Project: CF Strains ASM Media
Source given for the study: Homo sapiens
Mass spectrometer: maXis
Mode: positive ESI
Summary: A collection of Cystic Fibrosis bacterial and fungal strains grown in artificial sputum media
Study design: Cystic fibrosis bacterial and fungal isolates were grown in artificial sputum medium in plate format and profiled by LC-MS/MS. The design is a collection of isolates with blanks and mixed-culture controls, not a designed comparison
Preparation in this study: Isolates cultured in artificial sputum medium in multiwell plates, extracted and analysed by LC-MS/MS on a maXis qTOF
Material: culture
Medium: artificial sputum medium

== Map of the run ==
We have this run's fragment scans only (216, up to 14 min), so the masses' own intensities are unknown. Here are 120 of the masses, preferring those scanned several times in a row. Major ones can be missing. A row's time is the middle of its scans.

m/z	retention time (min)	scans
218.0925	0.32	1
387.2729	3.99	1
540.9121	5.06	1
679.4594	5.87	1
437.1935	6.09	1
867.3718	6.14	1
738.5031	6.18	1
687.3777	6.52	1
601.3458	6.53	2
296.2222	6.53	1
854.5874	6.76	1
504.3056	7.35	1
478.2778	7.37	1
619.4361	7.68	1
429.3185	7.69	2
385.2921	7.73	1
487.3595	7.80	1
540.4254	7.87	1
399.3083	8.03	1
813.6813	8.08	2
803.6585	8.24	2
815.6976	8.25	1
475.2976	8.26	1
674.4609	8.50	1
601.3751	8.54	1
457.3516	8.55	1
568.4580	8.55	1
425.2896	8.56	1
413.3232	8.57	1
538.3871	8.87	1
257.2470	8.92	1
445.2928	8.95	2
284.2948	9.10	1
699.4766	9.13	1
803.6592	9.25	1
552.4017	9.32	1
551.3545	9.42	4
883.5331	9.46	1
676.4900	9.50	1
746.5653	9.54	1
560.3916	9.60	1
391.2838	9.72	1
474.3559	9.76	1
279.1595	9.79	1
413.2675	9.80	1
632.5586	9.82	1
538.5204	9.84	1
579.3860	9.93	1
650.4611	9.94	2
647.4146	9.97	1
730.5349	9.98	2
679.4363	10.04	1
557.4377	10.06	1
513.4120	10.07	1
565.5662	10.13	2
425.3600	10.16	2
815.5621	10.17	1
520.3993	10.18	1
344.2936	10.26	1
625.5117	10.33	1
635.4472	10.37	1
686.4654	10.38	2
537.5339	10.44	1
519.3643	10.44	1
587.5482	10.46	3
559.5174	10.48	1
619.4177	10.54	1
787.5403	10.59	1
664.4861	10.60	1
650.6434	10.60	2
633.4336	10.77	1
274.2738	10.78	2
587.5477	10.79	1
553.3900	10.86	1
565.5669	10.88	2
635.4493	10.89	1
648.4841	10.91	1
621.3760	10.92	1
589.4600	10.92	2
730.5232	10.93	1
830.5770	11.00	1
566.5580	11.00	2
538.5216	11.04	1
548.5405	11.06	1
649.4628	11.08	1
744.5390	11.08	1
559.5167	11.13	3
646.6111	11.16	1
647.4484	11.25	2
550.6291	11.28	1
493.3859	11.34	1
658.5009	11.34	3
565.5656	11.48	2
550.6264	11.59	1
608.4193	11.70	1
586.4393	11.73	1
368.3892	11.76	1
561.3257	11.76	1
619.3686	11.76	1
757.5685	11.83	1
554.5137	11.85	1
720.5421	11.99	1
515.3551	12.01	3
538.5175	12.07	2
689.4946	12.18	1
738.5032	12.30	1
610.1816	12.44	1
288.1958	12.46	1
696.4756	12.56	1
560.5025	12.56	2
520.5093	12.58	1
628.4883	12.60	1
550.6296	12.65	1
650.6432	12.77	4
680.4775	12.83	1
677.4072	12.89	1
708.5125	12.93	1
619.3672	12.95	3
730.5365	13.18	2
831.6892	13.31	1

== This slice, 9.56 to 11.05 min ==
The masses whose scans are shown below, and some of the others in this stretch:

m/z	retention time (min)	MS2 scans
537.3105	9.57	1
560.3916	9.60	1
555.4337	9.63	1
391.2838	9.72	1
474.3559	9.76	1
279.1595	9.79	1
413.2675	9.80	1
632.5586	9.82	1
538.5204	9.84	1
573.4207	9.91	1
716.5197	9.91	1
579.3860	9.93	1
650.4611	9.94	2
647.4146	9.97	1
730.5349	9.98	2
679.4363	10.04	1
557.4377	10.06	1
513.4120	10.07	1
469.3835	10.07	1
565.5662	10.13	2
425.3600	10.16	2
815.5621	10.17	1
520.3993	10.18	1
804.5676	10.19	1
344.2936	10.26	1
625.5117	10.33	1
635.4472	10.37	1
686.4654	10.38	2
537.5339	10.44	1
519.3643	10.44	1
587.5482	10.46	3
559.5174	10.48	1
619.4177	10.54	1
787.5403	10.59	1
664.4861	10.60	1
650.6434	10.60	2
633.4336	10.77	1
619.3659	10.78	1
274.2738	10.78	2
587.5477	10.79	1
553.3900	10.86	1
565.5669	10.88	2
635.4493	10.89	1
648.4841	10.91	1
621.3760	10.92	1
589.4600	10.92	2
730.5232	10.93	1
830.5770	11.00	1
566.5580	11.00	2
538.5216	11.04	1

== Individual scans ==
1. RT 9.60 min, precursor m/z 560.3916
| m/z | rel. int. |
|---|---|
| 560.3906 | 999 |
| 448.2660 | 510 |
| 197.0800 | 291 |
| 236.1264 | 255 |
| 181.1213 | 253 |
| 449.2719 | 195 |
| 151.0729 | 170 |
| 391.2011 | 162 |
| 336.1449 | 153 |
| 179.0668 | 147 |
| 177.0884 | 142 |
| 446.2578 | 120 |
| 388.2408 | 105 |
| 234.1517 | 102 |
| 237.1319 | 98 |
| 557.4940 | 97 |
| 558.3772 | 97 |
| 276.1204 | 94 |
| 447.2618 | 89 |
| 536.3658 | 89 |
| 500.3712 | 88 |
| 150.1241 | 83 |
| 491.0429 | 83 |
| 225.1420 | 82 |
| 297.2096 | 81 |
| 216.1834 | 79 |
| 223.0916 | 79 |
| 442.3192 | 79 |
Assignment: Best ion formula, uncertain: C31H55NNaO6+. A better scan would help confirm this. Estimated probability 0.74.
Peaks: 560.3906 precursor | 500.3712 C29H51NNaO4+ loss of C2H4O2 | 448.2660 C23H39NNaO6+ loss of C8H16 | 442.3192 C24H44NO6+ loss of C7H11Na | 276.1204 C13H19NNaO4+ | 179.0668 C8H12NaO3+ | 177.0884 C9H14NaO2+ | 151.0729 C7H12NaO2+ | 150.1241 C8H17NNa+

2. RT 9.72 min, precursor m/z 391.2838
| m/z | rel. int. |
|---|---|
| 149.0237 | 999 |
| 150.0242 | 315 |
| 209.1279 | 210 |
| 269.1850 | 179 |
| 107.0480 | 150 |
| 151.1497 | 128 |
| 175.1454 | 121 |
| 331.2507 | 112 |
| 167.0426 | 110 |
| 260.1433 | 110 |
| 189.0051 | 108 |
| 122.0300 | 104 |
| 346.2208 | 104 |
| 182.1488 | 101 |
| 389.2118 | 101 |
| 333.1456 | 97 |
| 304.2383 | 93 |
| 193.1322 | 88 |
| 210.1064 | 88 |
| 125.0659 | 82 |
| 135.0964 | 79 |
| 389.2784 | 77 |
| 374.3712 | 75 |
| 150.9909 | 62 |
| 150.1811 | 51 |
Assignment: Best ion formula, uncertain: C24H39O4+. Some main peaks are unassigned, so the spectrum may be mixed.

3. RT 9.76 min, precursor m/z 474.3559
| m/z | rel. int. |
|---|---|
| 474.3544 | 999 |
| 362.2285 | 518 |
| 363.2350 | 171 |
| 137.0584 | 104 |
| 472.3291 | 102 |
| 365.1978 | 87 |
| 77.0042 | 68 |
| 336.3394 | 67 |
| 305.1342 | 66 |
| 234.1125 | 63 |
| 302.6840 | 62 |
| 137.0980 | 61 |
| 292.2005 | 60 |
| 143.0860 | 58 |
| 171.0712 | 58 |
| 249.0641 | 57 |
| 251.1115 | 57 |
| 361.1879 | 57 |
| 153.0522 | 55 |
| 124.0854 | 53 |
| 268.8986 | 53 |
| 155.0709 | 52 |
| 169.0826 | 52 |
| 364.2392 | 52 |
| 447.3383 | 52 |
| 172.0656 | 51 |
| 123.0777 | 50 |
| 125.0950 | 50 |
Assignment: Best ion formula, uncertain: C29H48NO4+. A better scan would help confirm this.

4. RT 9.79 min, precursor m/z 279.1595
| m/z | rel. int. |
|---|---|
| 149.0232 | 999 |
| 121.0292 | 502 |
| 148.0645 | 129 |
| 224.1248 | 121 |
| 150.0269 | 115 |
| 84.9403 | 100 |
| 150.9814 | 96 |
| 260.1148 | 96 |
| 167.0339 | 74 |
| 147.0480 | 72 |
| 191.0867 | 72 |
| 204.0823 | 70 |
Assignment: Likely formula C16H22O4 ([M+H]+, ion C16H23O4+). Estimated probability 0.86.
Chance of each structure for C16H22O4 [M+H]+: 11% Diisobutyl phthalate, CC(C)COC(=O)c1ccccc1C(=O)OCC(C)C | 8% Octyl hydrogen phthalate, CCCCCCCCOC(=O)c1ccccc1C(=O)O | 5% Dibutyl phthalate, CCCCOC(=O)c1ccccc1C(=O)OCCCC | 4% Butyl isobutyl phthalate, CCCCOC(=O)c1ccccc1C(=O)OCC(C)C | 72% something else
Peaks: 191.0867 C15H11+ | 167.0339 C8H7O4+ loss of C8H16 | 149.0232 C8H5O3+ loss of C8H18O | 121.0292 C7H5O2+ loss of C9H18O2

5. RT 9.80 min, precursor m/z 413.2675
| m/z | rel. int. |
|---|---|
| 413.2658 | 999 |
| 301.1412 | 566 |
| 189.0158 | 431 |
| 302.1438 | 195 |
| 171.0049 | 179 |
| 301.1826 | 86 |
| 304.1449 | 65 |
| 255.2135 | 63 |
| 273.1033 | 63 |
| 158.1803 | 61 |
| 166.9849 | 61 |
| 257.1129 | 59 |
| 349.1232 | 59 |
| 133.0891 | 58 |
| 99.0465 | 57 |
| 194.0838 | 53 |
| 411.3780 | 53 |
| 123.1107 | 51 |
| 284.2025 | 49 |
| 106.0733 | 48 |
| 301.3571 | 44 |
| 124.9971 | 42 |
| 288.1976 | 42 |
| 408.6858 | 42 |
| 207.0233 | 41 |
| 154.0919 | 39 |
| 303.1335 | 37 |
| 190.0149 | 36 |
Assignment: Tentatively Diisooctyl phthalate, CC(C)CCCCCOC(=O)c1ccccc1C(=O)OCCCCCC(C)C or a related isomer (C24H38O4, [M+Na]+). Estimated probability 0.65. Likely class: Benzene and substituted derivatives.
Chance of each structure for C24H38O4 [M+Na]+: 32% Diisooctyl phthalate, CC(C)CCCCCOC(=O)c1ccccc1C(=O)OCCCCCC(C)C | 20% Dioctyl Phthalate, CCCCCCCCOC(=O)c1ccccc1C(=O)OCCCCCCCC | 5% CCCCCCC(C)OC(=O)c1ccccc1C(=O)OC(C)CCCCCC | 4% 2-O-(2-ethylhexyl) 1-O-octyl benzene-1,2-dicarboxylate, CCCCCCCCOC(=O)c1ccccc1C(=O)OCC(CC)CCCC | 39% something else
Peaks: 413.2658 precursor | 301.1412 C16H22NaO4+ loss of C8H16 | 257.1129 C14H18NaO3+ loss of C10H20O | 189.0158 C8H6NaO4+

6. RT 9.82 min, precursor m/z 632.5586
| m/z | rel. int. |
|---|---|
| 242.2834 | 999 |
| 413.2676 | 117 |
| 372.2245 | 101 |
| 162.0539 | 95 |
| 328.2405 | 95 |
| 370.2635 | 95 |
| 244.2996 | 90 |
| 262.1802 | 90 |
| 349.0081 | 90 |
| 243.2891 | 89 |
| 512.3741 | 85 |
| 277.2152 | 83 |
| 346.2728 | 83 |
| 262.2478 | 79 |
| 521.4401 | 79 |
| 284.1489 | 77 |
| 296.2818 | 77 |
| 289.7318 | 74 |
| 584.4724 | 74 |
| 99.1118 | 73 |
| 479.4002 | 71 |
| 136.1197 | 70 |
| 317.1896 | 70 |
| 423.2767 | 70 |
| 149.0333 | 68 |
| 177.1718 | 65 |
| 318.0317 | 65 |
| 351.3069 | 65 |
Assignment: Best ion formula, uncertain: C40H74NO4+. A better scan would help confirm this. Estimated probability 0.74.
Peaks: 346.2728 C22H36NO2+ | 277.2152 C18H29O2+ | 262.1802 C16H24NO2+ | 242.2834 C16H36N+ | 162.0539 C9H8NO2+

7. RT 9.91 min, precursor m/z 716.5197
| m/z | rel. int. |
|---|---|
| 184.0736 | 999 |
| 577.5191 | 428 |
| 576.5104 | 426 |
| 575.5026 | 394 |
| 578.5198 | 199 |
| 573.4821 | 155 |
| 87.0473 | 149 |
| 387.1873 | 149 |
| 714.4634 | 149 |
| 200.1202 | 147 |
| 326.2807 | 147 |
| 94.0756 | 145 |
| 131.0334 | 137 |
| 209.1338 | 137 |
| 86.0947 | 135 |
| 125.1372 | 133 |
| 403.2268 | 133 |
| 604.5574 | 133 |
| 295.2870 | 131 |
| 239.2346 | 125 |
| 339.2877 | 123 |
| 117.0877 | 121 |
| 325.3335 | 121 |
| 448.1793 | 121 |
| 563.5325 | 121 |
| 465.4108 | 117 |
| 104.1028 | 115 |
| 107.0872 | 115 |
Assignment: Best ion formula, uncertain: C39H75NO8P+. Estimated probability 0.71. Likely class: Glycerophospholipids.
Peaks: 577.5191 C37H69O4+ loss of C2H6NO4P | 576.5104 C33H71NO4P+ loss of C6H4O4 | 575.5026 C37H67O4+ loss of C2H8NO4P | 403.2268 C20H36O6P+ | 339.2877 C21H39O3+ | 209.1338 C16H17+ | 184.0736 C5H15NO4P+ | 131.0334 C5H7O4+

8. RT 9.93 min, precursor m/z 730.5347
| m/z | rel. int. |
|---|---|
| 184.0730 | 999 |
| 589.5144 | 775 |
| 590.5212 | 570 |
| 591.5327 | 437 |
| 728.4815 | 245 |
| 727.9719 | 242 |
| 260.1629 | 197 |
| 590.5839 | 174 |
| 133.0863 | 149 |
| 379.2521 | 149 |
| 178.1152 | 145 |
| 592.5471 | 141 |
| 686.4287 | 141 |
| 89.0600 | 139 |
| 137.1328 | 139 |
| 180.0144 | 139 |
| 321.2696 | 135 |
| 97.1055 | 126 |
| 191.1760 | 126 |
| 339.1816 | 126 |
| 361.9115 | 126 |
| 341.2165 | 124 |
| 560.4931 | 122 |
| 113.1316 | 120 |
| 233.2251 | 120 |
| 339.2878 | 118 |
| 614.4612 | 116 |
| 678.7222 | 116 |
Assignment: Best ion formula, uncertain: C40H77NO8P+. Estimated probability 0.87. Likely class: Glycerophospholipids.
Peaks: 591.5327 C38H71O4+ loss of C2H6NO4P | 339.2878 C21H39O3+ | 260.1629 C16H22NO2+ | 233.2251 C17H29+ | 184.0730 C5H15NO4P+ | 137.1328 C10H17+ | 113.1316 C8H17+

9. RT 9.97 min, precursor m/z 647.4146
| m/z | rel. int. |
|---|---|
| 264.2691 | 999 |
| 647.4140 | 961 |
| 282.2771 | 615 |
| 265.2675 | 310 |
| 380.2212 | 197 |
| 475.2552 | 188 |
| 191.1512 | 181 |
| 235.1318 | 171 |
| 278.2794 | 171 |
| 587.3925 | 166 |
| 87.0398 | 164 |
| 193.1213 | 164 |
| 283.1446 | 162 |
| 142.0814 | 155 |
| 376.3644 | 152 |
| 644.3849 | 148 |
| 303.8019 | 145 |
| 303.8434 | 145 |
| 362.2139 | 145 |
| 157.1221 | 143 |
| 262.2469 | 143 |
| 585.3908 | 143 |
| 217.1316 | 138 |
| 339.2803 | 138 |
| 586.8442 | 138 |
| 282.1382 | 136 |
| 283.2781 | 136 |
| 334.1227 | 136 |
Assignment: Losses from the precursor: C2H4O2 to 587.3925.

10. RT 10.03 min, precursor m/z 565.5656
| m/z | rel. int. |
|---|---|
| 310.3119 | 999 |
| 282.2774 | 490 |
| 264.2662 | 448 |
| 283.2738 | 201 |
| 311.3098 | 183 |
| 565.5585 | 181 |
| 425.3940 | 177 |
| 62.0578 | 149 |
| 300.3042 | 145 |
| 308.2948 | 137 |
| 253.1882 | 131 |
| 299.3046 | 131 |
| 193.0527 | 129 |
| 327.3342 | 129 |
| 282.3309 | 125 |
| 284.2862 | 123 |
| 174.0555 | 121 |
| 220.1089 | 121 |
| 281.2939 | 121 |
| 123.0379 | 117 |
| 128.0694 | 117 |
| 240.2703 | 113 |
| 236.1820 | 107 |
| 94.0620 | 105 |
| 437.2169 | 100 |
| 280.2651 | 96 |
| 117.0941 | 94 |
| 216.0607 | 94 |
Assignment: Best ion formula, uncertain: C36H73N2O2+. A better scan would help confirm this. Estimated probability 0.80.
Chance of each structure for C36H72N2O2 [M+H]+: 14% N-[2-(hexadecanoylamino)ethyl]octadecanamide, CCCCCCCCCCCCCCCCCC(=O)NCCNC(=O)CCCCCCCCCCCCCCC | 6% N-[4-(hexadecanoylamino)butyl]hexadecanamide, CCCCCCCCCCCCCCCC(=O)NCCCCNC(=O)CCCCCCCCCCCCCCC | 80% something else
Peaks: 310.3119 C20H40NO+ | 308.2948 C20H38NO+ | 299.3046 C18H39N2O+ | 283.2738 C17H35N2O+ | 282.2774 C18H36NO+ | 281.2939 C18H37N2+ | 280.2651 C18H34NO+ | 240.2703 C16H34N+ | 128.0694 C6H10NO2+

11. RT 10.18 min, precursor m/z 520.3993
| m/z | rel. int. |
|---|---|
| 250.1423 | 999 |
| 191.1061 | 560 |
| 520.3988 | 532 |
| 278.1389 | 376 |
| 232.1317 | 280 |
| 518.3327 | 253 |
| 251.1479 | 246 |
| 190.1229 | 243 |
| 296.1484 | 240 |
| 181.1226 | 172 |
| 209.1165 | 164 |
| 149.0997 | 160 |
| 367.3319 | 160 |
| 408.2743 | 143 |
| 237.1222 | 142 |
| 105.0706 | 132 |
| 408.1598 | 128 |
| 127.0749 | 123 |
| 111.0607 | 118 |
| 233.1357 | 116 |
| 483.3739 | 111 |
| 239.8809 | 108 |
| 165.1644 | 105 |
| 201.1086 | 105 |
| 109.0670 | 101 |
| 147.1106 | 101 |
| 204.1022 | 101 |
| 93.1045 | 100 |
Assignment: Small ions: 165.1644 C12H21+, 105.0706 C8H9+.

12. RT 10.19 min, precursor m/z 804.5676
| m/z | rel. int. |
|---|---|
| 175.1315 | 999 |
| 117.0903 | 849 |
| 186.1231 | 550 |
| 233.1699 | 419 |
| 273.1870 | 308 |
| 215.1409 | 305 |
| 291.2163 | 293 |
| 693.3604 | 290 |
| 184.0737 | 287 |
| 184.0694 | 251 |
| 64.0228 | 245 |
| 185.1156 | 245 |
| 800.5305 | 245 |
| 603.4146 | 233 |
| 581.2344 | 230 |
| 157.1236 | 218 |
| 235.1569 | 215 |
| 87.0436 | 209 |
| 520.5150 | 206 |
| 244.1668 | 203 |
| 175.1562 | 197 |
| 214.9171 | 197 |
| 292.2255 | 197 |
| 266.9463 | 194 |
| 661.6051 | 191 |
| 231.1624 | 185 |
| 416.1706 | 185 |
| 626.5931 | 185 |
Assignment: Small ions: 157.1236 C9H17O2+, 87.0436 C4H7O2+.

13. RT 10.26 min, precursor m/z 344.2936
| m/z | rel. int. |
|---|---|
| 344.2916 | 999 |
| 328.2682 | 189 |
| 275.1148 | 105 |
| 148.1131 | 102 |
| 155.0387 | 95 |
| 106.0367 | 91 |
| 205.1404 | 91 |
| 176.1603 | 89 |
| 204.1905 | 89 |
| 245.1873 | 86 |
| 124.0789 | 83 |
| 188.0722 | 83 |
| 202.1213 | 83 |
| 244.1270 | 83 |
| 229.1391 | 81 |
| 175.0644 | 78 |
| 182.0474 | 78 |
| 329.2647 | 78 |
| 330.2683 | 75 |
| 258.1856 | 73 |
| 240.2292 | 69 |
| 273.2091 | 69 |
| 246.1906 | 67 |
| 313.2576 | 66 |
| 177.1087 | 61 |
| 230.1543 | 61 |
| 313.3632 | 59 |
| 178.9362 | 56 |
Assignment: Best ion formula, uncertain: C23H38NO+. A better scan would help confirm this.

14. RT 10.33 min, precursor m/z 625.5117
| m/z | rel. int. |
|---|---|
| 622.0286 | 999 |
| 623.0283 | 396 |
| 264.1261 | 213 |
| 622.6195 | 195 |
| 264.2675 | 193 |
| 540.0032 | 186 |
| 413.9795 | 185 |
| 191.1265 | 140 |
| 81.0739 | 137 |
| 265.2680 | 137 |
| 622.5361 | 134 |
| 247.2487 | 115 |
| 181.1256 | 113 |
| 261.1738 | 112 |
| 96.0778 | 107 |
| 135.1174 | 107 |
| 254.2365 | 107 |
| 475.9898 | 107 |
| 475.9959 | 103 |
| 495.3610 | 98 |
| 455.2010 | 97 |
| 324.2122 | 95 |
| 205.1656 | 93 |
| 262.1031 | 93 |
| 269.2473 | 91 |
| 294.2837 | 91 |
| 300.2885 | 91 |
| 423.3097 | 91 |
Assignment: Small ions: 135.1174 C10H15+.

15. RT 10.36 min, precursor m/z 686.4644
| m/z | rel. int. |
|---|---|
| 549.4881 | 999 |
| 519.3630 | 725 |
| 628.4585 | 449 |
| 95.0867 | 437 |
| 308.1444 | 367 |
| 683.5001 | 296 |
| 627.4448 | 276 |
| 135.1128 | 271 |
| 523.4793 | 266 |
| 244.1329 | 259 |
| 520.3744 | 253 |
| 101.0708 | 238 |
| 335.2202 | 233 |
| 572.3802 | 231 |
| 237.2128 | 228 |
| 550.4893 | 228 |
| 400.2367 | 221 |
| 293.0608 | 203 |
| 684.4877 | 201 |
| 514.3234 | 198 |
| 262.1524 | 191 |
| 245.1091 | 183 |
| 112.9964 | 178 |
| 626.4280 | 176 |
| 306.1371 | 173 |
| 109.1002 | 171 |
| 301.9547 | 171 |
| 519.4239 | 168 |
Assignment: Small ions: 101.0708 C4H9N2O+, 95.0867 C7H11+.

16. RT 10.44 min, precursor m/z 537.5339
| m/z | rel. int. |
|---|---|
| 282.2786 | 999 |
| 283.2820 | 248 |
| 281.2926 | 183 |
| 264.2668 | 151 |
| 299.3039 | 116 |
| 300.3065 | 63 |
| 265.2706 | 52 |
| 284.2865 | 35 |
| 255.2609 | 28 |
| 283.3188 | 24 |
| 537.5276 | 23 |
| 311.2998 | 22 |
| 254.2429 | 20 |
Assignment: Likely formula C34H68N2O2 ([M+H]+, ion C34H69N2O2+). A better scan would help confirm this. Estimated probability 0.73.
Chance of each structure for C34H68N2O2 [M+H]+: 15% N-[2-(hexadecanoylamino)ethyl]hexadecanamide, CCCCCCCCCCCCCCCC(=O)NCCNC(=O)CCCCCCCCCCCCCCC | 85% something else
Peaks: 299.3039 C18H39N2O+ | 282.2786 C18H36NO+ | 264.2668 C18H34N+

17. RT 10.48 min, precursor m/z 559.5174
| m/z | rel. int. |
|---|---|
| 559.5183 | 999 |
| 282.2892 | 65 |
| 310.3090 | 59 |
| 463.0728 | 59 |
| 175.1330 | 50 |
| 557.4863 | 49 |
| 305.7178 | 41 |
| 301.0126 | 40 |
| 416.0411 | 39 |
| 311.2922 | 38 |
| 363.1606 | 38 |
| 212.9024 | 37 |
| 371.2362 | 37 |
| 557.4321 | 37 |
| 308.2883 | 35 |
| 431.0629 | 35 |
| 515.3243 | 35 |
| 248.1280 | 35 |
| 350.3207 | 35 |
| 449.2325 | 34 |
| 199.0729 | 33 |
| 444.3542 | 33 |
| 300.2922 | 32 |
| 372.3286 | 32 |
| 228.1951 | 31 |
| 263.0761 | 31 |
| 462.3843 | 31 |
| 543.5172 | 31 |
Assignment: Comes out with scan 16, and the two masses fit one molecule, C34H68N2O2, as [M+H]+ there and [M+Na]+ here. So this ion is probably C34H68N2NaO2+.

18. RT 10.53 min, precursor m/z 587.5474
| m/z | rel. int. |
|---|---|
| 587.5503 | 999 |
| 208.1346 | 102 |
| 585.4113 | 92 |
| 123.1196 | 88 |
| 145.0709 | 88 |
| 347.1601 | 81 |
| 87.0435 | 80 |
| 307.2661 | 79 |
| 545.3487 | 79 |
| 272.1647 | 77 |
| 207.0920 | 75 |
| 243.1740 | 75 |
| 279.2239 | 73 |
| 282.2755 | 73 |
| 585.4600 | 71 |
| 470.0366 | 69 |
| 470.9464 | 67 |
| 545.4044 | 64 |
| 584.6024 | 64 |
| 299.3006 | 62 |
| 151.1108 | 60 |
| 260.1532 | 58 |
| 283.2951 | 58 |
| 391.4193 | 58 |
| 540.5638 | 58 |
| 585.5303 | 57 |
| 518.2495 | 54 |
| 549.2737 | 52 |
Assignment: Best ion formula, uncertain: C36H72N2NaO2+. Another ion of the same compound would help confirm this.

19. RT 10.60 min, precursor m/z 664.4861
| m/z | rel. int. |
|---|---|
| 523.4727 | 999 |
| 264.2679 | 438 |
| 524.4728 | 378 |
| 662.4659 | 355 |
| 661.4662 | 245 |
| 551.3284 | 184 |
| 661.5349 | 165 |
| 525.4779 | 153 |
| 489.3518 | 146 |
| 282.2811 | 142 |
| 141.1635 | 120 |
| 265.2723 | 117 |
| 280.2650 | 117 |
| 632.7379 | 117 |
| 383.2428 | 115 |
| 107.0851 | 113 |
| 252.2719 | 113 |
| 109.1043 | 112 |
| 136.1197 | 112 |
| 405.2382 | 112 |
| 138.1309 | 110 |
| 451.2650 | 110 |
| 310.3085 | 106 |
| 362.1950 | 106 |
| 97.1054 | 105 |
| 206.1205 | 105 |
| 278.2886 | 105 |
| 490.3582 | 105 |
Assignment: Best ion formula, uncertain: C35H71NO8P+. A better scan would help confirm this. Estimated probability 0.55.
Peaks: 523.4727 C33H63O4+ loss of C2H8NO4P | 405.2382 C20H38O6P+ | 310.3085 C20H40NO+ | 282.2811 C18H36NO+ | 280.2650 C18H34NO+ | 264.2679 C18H34N+ | 141.1635 C10H21+ | 107.0851 C8H11+

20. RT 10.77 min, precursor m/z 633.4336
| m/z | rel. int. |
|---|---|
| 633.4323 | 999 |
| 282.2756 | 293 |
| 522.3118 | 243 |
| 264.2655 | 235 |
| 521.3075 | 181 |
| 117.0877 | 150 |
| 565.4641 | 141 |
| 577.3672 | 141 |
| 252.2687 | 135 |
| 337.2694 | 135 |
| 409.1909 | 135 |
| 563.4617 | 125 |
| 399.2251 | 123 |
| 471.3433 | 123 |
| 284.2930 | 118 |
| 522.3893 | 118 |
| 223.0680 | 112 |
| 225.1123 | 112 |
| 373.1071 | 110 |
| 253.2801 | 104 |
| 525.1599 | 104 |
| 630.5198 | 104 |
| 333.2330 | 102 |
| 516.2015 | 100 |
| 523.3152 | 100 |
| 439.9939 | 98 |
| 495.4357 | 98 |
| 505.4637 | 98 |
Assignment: Best ion formula, uncertain: C35H62NaO8+. Another ion of the same compound would help confirm this.

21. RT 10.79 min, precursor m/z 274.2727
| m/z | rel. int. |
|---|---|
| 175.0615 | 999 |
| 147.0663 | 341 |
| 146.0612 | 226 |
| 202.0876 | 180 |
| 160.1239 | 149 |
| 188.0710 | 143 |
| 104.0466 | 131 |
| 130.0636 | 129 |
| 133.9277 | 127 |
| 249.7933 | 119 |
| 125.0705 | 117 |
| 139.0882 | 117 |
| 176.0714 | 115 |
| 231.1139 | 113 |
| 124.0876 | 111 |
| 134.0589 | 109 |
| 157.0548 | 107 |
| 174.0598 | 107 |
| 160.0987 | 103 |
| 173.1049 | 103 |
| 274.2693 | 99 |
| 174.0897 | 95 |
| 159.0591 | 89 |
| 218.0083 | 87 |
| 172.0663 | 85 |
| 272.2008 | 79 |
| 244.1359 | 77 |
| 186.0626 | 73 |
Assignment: Best ion formula, uncertain: C16H36NO2+. A better scan would help confirm this. Some main peaks are unassigned, so the spectrum may be mixed.

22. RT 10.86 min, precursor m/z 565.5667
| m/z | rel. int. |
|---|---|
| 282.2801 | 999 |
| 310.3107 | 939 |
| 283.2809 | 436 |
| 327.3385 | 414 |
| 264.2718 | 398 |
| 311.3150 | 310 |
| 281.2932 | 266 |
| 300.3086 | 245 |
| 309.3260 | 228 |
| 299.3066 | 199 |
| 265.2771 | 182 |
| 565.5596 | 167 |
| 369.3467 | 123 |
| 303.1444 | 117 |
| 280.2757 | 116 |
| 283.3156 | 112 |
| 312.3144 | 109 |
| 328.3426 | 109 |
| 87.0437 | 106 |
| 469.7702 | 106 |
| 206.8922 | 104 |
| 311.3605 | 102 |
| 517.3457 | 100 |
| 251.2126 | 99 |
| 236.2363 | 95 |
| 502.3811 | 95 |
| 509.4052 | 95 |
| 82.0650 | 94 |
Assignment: Best ion formula, uncertain: C36H73N2O2+. Estimated probability 0.57.
Chance of each structure for C36H72N2O2 [M+H]+: 29% N-[2-(hexadecanoylamino)ethyl]octadecanamide, CCCCCCCCCCCCCCCCCC(=O)NCCNC(=O)CCCCCCCCCCCCCCC | 10% N-[4-(hexadecanoylamino)butyl]hexadecanamide, CCCCCCCCCCCCCCCC(=O)NCCCCNC(=O)CCCCCCCCCCCCCCC | 61% something else
Peaks: 369.3467 C22H45N2O2+ loss of C14H28 | 327.3385 C20H43N2O+ | 310.3107 C20H40NO+ | 309.3260 C20H41N2+ | 299.3066 C18H39N2O+ | 282.2801 C18H36NO+ | 281.2932 C18H37N2+ | 251.2126 C15H27N2O+ | 236.2363 C16H30N+ | 87.0437 C4H7O2+ | 82.0650 C5H8N+

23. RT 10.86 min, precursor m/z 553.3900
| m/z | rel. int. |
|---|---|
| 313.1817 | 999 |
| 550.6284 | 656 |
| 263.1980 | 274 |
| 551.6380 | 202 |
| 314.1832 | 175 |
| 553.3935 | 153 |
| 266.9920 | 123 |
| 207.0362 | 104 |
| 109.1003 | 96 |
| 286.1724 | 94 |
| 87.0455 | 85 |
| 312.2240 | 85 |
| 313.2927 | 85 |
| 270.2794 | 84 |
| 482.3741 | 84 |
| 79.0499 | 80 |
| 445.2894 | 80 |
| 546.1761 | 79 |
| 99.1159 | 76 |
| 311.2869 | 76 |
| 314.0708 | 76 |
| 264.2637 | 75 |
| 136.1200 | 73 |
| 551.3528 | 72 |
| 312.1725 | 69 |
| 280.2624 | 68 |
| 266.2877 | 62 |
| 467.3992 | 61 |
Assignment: Best ion formula, uncertain: C30H58NaO5S+. A better scan would help confirm this. Estimated probability 0.69.
Chance of each structure for C30H58O5S [M+Na]+: 24% Didodecyl 3,3'-sulphinylbispropionate, CCCCCCCCCCCCOC(=O)CC[S+]([O-])CCC(=O)OCCCCCCCCCCCC | 76% something else
Peaks: 553.3935 precursor | 313.2927 C20H41S+ | 263.1980 C15H28NaO2+ | 109.1003 C8H13+ | 99.1159 C7H15+

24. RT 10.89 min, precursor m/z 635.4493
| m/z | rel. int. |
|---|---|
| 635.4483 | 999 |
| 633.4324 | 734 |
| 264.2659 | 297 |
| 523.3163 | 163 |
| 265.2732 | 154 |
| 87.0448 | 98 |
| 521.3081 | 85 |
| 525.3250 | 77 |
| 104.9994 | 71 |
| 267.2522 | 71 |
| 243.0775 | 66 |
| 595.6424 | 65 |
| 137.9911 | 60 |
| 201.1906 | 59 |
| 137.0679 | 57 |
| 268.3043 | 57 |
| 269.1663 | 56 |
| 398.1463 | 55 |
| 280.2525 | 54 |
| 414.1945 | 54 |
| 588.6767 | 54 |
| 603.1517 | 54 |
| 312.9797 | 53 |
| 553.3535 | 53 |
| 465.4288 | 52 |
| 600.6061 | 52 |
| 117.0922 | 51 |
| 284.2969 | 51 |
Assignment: Small ions: 117.0922 C6H13O2+, 87.0448 C4H7O2+.

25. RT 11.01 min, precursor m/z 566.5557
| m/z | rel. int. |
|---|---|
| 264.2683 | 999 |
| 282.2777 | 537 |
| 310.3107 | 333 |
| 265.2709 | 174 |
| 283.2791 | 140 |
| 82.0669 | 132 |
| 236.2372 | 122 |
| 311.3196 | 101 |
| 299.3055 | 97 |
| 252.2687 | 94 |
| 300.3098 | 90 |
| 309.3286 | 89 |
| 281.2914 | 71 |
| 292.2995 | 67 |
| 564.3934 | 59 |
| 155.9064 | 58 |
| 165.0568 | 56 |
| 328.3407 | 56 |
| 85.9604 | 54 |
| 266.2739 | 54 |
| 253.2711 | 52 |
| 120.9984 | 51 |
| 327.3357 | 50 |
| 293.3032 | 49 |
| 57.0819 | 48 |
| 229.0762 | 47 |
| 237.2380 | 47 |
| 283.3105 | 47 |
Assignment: Tentatively the lipid Cer 36:1;O2 (C36H71NO3, [M+H]+). A better scan would help confirm this. Estimated probability 0.68.
Peaks: 310.3107 C20H40NO+ | 292.2995 C20H38N+ | 282.2777 C18H36NO+ | 264.2683 C18H34N+ | 252.2687 C17H34N+ | 236.2372 C16H30N+

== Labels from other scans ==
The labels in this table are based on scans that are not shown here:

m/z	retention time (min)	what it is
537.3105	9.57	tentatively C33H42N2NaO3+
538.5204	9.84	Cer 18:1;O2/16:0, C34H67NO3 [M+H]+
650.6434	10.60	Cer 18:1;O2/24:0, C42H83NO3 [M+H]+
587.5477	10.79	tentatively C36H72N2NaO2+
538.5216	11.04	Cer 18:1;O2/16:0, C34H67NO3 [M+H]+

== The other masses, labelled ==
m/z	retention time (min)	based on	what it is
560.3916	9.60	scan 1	tentatively C31H55NNaO6+
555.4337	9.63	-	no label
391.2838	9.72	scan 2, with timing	probably [M+H]+ of the molecule that gives 413.2675 (tentatively Diisooctyl phthalate or an isomer), usually a lab contaminant
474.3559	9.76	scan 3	tentatively C29H48NO4+
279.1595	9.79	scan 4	probably C16H22O4 [M+H]+
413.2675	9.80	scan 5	tentatively Diisooctyl phthalate or an isomer, C24H38O4 [M+Na]+, usually a lab contaminant
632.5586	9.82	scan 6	tentatively C40H74NO4+
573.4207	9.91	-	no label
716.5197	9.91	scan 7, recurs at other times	tentatively C39H75NO8P+ (perhaps background, or a peak's tail)
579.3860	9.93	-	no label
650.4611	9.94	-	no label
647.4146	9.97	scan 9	no label
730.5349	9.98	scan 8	tentatively C40H77NO8P+
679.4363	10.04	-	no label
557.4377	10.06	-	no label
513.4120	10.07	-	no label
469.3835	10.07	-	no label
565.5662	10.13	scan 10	tentatively C36H73N2O2+
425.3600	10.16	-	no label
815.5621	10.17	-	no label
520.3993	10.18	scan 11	no label
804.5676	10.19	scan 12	no label
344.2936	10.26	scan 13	tentatively C23H38NO+
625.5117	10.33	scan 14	no label
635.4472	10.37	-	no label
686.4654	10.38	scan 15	no label
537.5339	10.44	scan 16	probably C34H68N2O2 [M+H]+
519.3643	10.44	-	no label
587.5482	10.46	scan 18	tentatively C36H72N2NaO2+
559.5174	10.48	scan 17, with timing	probably [M+Na]+ of the molecule that gives 537.5339 (C34H68N2O2)
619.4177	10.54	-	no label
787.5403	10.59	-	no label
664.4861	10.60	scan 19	tentatively C35H71NO8P+
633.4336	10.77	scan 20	tentatively C35H62NaO8+
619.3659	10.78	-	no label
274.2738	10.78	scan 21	tentatively C16H36NO2+ (the spectrum may be mixed)
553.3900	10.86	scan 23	tentatively C30H58NaO5S+
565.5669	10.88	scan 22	tentatively C36H73N2O2+
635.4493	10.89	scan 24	no label
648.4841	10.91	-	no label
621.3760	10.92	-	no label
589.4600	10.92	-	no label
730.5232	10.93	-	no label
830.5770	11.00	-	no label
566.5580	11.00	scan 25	tentatively Cer 36:1;O2, C36H71NO3 [M+H]+

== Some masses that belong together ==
- At 9.80 min, 2 masses probably come from one molecule, tentatively Diisooctyl phthalate or an isomer (C24H38O4), usually a lab contaminant: 413.2675 [M+Na]+ and 391.2838 [M+H]+.
- At 10.44 min, 2 masses probably come from one molecule, C34H68N2O2: 537.5339 [M+H]+ and 559.5174 [M+Na]+.